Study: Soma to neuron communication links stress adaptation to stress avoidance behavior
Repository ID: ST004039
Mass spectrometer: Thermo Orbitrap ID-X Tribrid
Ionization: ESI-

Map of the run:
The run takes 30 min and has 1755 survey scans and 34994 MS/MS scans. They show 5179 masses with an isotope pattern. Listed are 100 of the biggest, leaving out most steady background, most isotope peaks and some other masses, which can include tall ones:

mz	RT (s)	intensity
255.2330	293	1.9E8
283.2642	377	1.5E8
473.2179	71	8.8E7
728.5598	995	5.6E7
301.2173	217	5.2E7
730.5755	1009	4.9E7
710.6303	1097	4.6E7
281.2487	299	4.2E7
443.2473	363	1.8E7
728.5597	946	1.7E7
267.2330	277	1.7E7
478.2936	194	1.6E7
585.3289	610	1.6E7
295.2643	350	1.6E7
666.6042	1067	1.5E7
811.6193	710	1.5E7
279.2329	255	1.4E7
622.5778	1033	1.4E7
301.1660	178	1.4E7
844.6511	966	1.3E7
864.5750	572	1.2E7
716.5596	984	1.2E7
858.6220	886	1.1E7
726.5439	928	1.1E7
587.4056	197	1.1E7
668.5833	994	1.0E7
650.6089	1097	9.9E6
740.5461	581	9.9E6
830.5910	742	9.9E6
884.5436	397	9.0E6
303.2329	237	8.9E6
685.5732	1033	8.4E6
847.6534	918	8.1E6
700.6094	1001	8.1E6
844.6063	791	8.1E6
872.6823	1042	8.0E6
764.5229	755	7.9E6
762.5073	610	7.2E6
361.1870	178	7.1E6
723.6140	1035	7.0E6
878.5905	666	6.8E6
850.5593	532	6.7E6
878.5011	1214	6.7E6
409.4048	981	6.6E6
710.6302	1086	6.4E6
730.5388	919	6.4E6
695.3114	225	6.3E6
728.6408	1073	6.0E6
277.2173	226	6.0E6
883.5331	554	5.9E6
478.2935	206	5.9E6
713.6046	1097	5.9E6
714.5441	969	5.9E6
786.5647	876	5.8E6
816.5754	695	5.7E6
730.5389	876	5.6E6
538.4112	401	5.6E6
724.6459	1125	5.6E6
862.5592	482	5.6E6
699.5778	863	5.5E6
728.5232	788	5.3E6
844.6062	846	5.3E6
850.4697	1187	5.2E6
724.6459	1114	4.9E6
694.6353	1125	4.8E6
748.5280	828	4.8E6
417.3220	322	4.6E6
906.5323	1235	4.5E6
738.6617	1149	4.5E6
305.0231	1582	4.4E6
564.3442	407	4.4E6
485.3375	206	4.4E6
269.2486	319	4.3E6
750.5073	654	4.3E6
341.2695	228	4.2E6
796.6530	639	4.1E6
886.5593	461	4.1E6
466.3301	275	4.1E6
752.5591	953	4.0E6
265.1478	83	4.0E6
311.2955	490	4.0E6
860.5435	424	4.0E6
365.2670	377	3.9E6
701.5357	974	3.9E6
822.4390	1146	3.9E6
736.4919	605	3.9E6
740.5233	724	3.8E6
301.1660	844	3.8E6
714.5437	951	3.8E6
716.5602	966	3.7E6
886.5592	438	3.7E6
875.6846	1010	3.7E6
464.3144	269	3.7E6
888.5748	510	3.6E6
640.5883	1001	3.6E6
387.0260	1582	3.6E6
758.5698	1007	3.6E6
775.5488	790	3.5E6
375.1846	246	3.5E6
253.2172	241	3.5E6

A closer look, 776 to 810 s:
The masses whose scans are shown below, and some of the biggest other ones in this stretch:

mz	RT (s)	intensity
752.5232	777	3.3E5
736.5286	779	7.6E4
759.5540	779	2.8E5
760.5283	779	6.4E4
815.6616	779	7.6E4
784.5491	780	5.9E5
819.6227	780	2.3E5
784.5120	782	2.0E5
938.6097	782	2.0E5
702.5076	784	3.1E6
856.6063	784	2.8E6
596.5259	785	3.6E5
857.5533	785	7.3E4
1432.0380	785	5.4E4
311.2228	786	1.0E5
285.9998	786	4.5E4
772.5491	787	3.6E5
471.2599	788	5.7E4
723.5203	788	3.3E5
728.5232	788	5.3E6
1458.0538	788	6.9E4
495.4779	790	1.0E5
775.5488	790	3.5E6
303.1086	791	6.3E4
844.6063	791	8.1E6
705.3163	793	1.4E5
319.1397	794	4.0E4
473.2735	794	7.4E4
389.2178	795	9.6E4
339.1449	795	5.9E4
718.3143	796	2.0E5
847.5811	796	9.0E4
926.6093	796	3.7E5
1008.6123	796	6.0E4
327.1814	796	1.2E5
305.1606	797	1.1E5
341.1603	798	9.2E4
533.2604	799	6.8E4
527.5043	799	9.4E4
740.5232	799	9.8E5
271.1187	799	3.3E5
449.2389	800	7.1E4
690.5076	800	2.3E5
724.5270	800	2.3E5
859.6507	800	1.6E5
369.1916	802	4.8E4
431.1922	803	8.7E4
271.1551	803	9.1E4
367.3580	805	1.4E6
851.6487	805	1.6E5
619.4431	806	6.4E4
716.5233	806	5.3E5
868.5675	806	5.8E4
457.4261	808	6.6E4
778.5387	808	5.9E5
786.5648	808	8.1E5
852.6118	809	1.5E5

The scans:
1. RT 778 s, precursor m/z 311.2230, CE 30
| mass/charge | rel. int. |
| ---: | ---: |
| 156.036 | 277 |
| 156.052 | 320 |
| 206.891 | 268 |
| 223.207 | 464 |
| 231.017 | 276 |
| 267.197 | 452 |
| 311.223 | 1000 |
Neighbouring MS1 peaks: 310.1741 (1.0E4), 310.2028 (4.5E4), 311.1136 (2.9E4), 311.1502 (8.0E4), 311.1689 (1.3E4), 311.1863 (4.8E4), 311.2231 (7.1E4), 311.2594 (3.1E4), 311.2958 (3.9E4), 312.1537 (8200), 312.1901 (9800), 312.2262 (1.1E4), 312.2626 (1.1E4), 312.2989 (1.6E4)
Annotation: Composition C18H31O4-; not identified further. A better scan would help confirm this. The spectrum may be mixed.

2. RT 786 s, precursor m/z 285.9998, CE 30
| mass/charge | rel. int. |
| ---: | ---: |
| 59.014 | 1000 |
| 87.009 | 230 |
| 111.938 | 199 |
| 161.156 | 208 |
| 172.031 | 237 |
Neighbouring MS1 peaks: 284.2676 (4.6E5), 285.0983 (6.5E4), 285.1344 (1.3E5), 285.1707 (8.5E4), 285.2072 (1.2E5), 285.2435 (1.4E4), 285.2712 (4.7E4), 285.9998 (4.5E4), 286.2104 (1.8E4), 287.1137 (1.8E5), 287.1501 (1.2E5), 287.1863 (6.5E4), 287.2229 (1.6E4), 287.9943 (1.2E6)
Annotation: No annotation. The spectrum may be mixed.

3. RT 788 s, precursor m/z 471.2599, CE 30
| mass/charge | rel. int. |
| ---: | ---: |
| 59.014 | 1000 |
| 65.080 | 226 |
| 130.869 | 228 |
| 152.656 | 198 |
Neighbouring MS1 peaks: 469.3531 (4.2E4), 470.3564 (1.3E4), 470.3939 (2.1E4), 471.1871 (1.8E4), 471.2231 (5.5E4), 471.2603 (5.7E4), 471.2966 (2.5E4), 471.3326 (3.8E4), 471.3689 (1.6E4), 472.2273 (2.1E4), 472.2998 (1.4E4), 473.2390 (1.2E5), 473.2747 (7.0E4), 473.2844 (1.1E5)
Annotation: Best ion formula, uncertain: C24H39O9-. This ion alone may not settle the call. The spectrum may be mixed.
Peak formulas, by exact mass:
59.014: C2H3O2-

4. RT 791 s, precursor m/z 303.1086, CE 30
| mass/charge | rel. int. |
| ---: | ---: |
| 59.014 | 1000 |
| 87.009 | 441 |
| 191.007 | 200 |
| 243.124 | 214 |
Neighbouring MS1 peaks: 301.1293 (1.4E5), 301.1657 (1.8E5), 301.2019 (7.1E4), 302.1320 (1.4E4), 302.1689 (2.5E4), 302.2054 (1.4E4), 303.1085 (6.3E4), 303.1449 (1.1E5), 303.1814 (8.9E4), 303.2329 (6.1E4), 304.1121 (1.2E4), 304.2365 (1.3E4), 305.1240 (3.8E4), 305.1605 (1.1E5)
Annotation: Best ion formula, uncertain: C13H19O8-. The spectrum may be mixed.
Peak formulas, by exact mass:
59.014: C2H3O2-
87.009: C3H3O3-

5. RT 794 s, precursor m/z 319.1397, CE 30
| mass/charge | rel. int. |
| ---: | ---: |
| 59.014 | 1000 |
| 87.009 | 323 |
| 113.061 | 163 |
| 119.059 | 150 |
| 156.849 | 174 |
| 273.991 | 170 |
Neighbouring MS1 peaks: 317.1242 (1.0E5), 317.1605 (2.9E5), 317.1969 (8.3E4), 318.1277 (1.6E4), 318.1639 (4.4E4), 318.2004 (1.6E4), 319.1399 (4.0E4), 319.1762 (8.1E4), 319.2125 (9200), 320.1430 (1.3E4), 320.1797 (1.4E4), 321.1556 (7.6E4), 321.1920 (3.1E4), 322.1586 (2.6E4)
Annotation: Best ion formula, uncertain: C14H23O8-. The spectrum may be mixed.
Peak formulas, by exact mass:
59.014: C2H3O2-
87.009: C3H3O3-
113.061: C6H9O2-

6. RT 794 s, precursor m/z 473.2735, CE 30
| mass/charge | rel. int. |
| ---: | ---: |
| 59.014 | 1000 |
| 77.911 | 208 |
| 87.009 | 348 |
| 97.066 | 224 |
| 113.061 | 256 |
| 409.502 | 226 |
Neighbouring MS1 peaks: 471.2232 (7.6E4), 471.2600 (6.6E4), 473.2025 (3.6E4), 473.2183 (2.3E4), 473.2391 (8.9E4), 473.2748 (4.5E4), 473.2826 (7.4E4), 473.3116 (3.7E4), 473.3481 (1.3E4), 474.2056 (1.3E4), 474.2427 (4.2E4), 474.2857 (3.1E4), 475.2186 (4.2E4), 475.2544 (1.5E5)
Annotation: Tentative formulas, best first: C28H41O4S-, score 0.13. The spectrum may be mixed.

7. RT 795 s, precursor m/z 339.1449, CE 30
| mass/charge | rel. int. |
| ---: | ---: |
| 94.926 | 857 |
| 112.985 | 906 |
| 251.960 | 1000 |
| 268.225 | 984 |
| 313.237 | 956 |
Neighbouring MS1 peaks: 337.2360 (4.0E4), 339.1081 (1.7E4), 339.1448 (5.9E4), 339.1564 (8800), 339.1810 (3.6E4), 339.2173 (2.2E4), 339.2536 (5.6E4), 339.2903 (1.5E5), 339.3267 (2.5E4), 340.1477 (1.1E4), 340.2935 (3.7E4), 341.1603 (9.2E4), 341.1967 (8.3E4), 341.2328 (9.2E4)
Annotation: Best ion formula, uncertain: C17H23O7-. This ion alone may not settle the call. The spectrum may be mixed.

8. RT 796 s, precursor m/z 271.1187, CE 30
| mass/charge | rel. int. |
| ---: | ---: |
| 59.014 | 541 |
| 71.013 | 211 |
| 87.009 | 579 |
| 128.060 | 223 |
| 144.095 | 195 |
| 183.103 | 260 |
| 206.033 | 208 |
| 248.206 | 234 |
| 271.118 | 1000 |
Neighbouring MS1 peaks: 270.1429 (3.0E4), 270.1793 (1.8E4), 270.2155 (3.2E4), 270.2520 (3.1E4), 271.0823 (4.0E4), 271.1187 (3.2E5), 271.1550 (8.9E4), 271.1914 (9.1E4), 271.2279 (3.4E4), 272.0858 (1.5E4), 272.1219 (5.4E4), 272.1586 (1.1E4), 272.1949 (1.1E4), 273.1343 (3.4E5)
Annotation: Composition C13H19O6-; not identified further. A better scan would help confirm this.
Peak formulas, by exact mass:
59.014: C2H3O2-
71.013: C3H3O2-
87.009: C3H3O3-
144.095: C11H12-•
183.103: C10H15O3- loss of C3H4O3
271.118: C13H19O6- (precursor)

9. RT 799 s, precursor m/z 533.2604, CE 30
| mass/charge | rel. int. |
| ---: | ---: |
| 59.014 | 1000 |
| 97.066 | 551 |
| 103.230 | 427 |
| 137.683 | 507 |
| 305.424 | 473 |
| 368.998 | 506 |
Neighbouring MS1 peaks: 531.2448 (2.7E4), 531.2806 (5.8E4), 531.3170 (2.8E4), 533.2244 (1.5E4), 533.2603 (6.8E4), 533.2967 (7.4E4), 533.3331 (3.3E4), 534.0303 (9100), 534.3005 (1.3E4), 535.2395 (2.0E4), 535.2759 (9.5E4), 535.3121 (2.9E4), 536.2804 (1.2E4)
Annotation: Best ion formula, uncertain: C25H41O12-. This ion alone may not settle the call. Much of the strong signal is not assigned to this ion. The spectrum may be mixed.

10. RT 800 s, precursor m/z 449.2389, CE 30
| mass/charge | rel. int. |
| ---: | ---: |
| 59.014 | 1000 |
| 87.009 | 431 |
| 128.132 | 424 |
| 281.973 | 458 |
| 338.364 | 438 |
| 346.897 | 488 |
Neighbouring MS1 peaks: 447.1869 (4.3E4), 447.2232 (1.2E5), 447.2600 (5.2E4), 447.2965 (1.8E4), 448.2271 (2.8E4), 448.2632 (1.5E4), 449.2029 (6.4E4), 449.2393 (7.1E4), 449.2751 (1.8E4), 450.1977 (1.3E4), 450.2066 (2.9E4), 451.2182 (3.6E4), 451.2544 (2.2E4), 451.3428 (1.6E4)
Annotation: Composition C21H37O10-; not identified further. This ion alone may not settle the call. Much of the strong signal is not assigned to this ion. The spectrum may be mixed.

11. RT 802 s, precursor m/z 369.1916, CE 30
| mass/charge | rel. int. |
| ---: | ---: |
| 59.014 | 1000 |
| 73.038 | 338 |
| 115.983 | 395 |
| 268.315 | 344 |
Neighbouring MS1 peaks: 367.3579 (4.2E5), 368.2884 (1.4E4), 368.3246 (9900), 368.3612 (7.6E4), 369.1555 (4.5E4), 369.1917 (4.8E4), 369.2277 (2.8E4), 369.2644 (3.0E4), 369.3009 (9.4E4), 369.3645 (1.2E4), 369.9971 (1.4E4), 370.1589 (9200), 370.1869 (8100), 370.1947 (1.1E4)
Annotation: Composition C19H29O7-; not identified further. This ion alone may not settle the call. The spectrum may be mixed.

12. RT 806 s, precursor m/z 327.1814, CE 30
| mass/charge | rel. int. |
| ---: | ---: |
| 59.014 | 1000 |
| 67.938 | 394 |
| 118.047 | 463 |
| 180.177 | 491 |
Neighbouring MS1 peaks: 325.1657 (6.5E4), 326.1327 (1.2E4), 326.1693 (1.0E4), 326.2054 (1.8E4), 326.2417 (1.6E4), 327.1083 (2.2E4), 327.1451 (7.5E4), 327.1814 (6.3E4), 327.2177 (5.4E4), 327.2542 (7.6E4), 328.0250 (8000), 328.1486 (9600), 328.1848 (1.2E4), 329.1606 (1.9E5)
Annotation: Best ion formula, uncertain: C17H27O6-. A better scan would help confirm this. The spectrum may be mixed.

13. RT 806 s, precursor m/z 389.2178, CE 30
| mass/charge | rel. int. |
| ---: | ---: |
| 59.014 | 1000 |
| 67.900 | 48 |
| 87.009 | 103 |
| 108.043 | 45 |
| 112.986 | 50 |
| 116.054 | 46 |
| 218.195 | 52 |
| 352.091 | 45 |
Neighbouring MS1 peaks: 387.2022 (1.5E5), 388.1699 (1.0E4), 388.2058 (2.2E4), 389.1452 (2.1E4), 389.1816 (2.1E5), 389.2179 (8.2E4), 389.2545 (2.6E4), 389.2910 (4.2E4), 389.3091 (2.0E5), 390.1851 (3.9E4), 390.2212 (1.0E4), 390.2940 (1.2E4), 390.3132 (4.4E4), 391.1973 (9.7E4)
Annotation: Composition C19H33O8-; not identified further. A better scan would help confirm this. The spectrum may be mixed.
Peak formulas, by exact mass:
59.014: C2H3O2-
87.009: C3H3O3-

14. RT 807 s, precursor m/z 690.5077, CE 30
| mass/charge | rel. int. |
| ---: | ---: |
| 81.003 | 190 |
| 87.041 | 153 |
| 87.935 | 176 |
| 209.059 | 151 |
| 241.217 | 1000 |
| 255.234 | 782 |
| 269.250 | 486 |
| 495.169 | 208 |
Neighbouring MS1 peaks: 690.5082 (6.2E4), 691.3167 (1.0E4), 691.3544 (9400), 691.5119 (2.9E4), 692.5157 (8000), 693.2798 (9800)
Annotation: Likely the lipid PE 32:0 (C37H74NO8P, [M-H]-).
Peak formulas, by exact mass:
209.059: C7H14O5P-
241.217: C15H29O2-
255.234: C16H31O2-

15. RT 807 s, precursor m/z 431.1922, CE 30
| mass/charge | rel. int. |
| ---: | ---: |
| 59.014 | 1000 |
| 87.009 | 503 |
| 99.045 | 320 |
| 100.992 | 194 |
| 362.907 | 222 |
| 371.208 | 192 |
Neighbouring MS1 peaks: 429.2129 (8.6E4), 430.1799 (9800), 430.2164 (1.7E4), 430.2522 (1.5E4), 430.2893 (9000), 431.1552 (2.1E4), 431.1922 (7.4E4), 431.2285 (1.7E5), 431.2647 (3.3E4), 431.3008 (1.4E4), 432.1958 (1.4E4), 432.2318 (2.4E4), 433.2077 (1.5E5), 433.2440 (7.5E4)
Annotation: Best ion formula, uncertain: C20H31O10-. The spectrum may be mixed.
Peak formulas, by exact mass:
59.014: C2H3O2-
87.009: C3H3O3-
99.045: C5H7O2-

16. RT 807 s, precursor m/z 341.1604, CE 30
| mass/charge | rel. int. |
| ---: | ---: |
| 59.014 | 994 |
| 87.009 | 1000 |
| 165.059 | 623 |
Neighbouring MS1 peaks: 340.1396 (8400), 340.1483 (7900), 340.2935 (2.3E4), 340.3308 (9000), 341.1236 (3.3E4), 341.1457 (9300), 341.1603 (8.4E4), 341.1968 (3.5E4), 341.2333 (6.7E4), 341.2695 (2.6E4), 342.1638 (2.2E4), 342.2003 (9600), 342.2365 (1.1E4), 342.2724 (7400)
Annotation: Best ion formula, uncertain: C17H25O7-. The spectrum may be mixed.
Peak formulas, by exact mass:
59.014: C2H3O2-
87.009: C3H3O3-

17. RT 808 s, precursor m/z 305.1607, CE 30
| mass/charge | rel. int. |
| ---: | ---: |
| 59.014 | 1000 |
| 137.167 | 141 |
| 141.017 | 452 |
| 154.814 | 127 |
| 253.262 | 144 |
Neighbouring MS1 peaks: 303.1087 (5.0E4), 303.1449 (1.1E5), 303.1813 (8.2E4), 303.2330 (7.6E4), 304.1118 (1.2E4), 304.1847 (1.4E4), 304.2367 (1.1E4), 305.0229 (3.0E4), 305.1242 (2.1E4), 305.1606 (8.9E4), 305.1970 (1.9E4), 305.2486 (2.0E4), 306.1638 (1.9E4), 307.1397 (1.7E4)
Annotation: Composition C14H25O7-; not identified further. A better scan would help confirm this. The spectrum may be mixed.
Peak formulas, by exact mass:
59.014: C2H3O2-

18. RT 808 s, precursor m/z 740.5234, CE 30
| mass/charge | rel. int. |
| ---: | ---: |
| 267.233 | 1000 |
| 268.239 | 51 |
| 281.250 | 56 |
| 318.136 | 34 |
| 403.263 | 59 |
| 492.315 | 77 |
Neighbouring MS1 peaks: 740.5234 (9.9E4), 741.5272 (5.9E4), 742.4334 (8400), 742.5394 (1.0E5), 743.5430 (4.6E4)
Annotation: Best ion formula, uncertain: C41H75NO8P-.
Peak formulas, by exact mass:
267.233: C17H31O2-
281.250: C18H33O2-
403.263: C28H35O2-
Candidates for C41H76NO8P [M-H]-, with the chance of each:
CCCCCCC=CCC=CCCCCCCCC(=O)NCCOP(=O)(O)OCC(O)COC(=O)CCCCCCCC=CCCCCCCC (0.16)
not listed (0.84)

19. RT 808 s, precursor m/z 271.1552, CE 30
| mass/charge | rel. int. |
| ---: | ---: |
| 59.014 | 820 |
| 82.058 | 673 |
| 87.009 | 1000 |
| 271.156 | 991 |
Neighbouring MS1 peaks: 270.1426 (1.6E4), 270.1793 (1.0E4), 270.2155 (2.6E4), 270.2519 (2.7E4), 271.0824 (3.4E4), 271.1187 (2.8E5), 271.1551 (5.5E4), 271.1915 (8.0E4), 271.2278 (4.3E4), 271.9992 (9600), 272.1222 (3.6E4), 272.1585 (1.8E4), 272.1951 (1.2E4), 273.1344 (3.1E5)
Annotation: Best ion formula, uncertain: C14H23O5-. A better scan would help confirm this. The spectrum may be mixed.
Peak formulas, by exact mass:
59.014: C2H3O2-
87.009: C3H3O3-
271.156: C14H23O5- (precursor)

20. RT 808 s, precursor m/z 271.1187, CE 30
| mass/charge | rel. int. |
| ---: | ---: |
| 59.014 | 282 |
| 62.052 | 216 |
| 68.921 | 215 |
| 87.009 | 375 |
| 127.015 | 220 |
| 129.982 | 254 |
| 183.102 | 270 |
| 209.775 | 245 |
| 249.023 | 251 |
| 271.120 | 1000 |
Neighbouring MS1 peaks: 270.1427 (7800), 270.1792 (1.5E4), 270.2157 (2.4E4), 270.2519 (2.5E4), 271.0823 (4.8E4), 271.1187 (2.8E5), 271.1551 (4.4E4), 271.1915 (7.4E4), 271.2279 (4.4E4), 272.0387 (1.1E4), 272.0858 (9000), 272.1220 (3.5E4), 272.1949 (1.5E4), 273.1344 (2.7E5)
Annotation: Composition C13H19O6-; not identified further. A better scan would help confirm this.

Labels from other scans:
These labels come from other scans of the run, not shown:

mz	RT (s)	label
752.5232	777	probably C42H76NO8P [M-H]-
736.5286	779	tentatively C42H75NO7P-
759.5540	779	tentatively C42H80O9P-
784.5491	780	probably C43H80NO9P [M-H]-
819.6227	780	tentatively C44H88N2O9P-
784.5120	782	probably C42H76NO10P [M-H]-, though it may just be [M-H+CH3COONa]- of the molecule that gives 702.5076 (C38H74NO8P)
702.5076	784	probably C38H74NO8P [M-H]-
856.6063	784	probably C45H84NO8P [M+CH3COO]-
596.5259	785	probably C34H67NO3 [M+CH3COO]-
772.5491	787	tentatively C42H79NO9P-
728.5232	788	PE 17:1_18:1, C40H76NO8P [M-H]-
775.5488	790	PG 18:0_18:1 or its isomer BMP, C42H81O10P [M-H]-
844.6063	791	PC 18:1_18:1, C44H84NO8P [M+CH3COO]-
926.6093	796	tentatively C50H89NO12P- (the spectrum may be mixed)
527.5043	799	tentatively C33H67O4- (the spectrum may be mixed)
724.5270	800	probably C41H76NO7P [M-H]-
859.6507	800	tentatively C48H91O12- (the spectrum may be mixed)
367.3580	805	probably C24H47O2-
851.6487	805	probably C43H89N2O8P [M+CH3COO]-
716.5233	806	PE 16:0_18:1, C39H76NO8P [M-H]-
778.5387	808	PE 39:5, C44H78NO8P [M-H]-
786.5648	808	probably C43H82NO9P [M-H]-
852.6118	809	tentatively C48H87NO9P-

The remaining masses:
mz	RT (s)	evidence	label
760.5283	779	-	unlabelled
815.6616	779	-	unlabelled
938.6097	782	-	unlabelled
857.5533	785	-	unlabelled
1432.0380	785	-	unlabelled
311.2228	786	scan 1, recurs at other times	probably C18H31O4- (the spectrum may be mixed) (perhaps background, or a peak's tail)
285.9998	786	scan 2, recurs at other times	unlabelled (perhaps background, or a peak's tail)
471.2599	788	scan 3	tentatively C24H39O9- (the spectrum may be mixed)
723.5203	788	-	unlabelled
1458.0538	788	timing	probably [2M-H]- of the molecule that gives 728.5232 (PE 17:1_18:1)
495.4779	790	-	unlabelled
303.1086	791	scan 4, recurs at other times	tentatively C13H19O8- (the spectrum may be mixed) (perhaps background, or a peak's tail)
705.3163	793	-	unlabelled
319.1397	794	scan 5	tentatively C14H23O8- (the spectrum may be mixed)
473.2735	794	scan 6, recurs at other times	unlabelled (perhaps background, or a peak's tail)
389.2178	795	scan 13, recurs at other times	probably C19H33O8- (the spectrum may be mixed) (perhaps background, or a peak's tail)
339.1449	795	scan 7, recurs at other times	tentatively C17H23O7- (the spectrum may be mixed) (perhaps background, or a peak's tail)
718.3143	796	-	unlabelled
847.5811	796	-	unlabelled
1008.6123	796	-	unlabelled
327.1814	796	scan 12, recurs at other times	tentatively C17H27O6- (the spectrum may be mixed) (perhaps background, or a peak's tail)
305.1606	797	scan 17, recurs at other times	probably C14H25O7- (the spectrum may be mixed) (perhaps background, or a peak's tail)
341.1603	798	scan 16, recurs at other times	tentatively C17H25O7- (the spectrum may be mixed) (perhaps background, or a peak's tail)
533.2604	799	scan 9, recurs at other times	tentatively C25H41O12- (the spectrum may be mixed) (perhaps background, or a peak's tail)
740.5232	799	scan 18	tentatively C41H75NO8P-
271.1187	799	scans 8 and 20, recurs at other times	probably C13H19O6- (perhaps background, or a peak's tail)
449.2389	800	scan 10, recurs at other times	probably C21H37O10- (the spectrum may be mixed) (perhaps background, or a peak's tail)
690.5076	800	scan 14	likely PE 32:0, C37H74NO8P [M-H]-
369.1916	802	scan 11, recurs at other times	probably C19H29O7- (the spectrum may be mixed) (perhaps background, or a peak's tail)
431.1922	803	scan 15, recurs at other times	tentatively C20H31O10- (the spectrum may be mixed) (perhaps background, or a peak's tail)
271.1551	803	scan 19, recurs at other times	tentatively C14H23O5- (the spectrum may be mixed) (perhaps background, or a peak's tail)
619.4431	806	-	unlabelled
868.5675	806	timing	probably [M-H+CH3COONa]- of the molecule that gives 786.5648 (C43H82NO9P)
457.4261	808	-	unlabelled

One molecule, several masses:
- At 788 s, 2 masses probably come from one molecule, PE 17:1_18:1 (C40H76NO8P): 728.5232 [M-H]- and 1458.0538 [2M-H]-.
- At 808 s, 2 masses probably come from one molecule, C43H82NO9P: 786.5648 [M-H]- and 868.5675 [M-H+CH3COONa]-.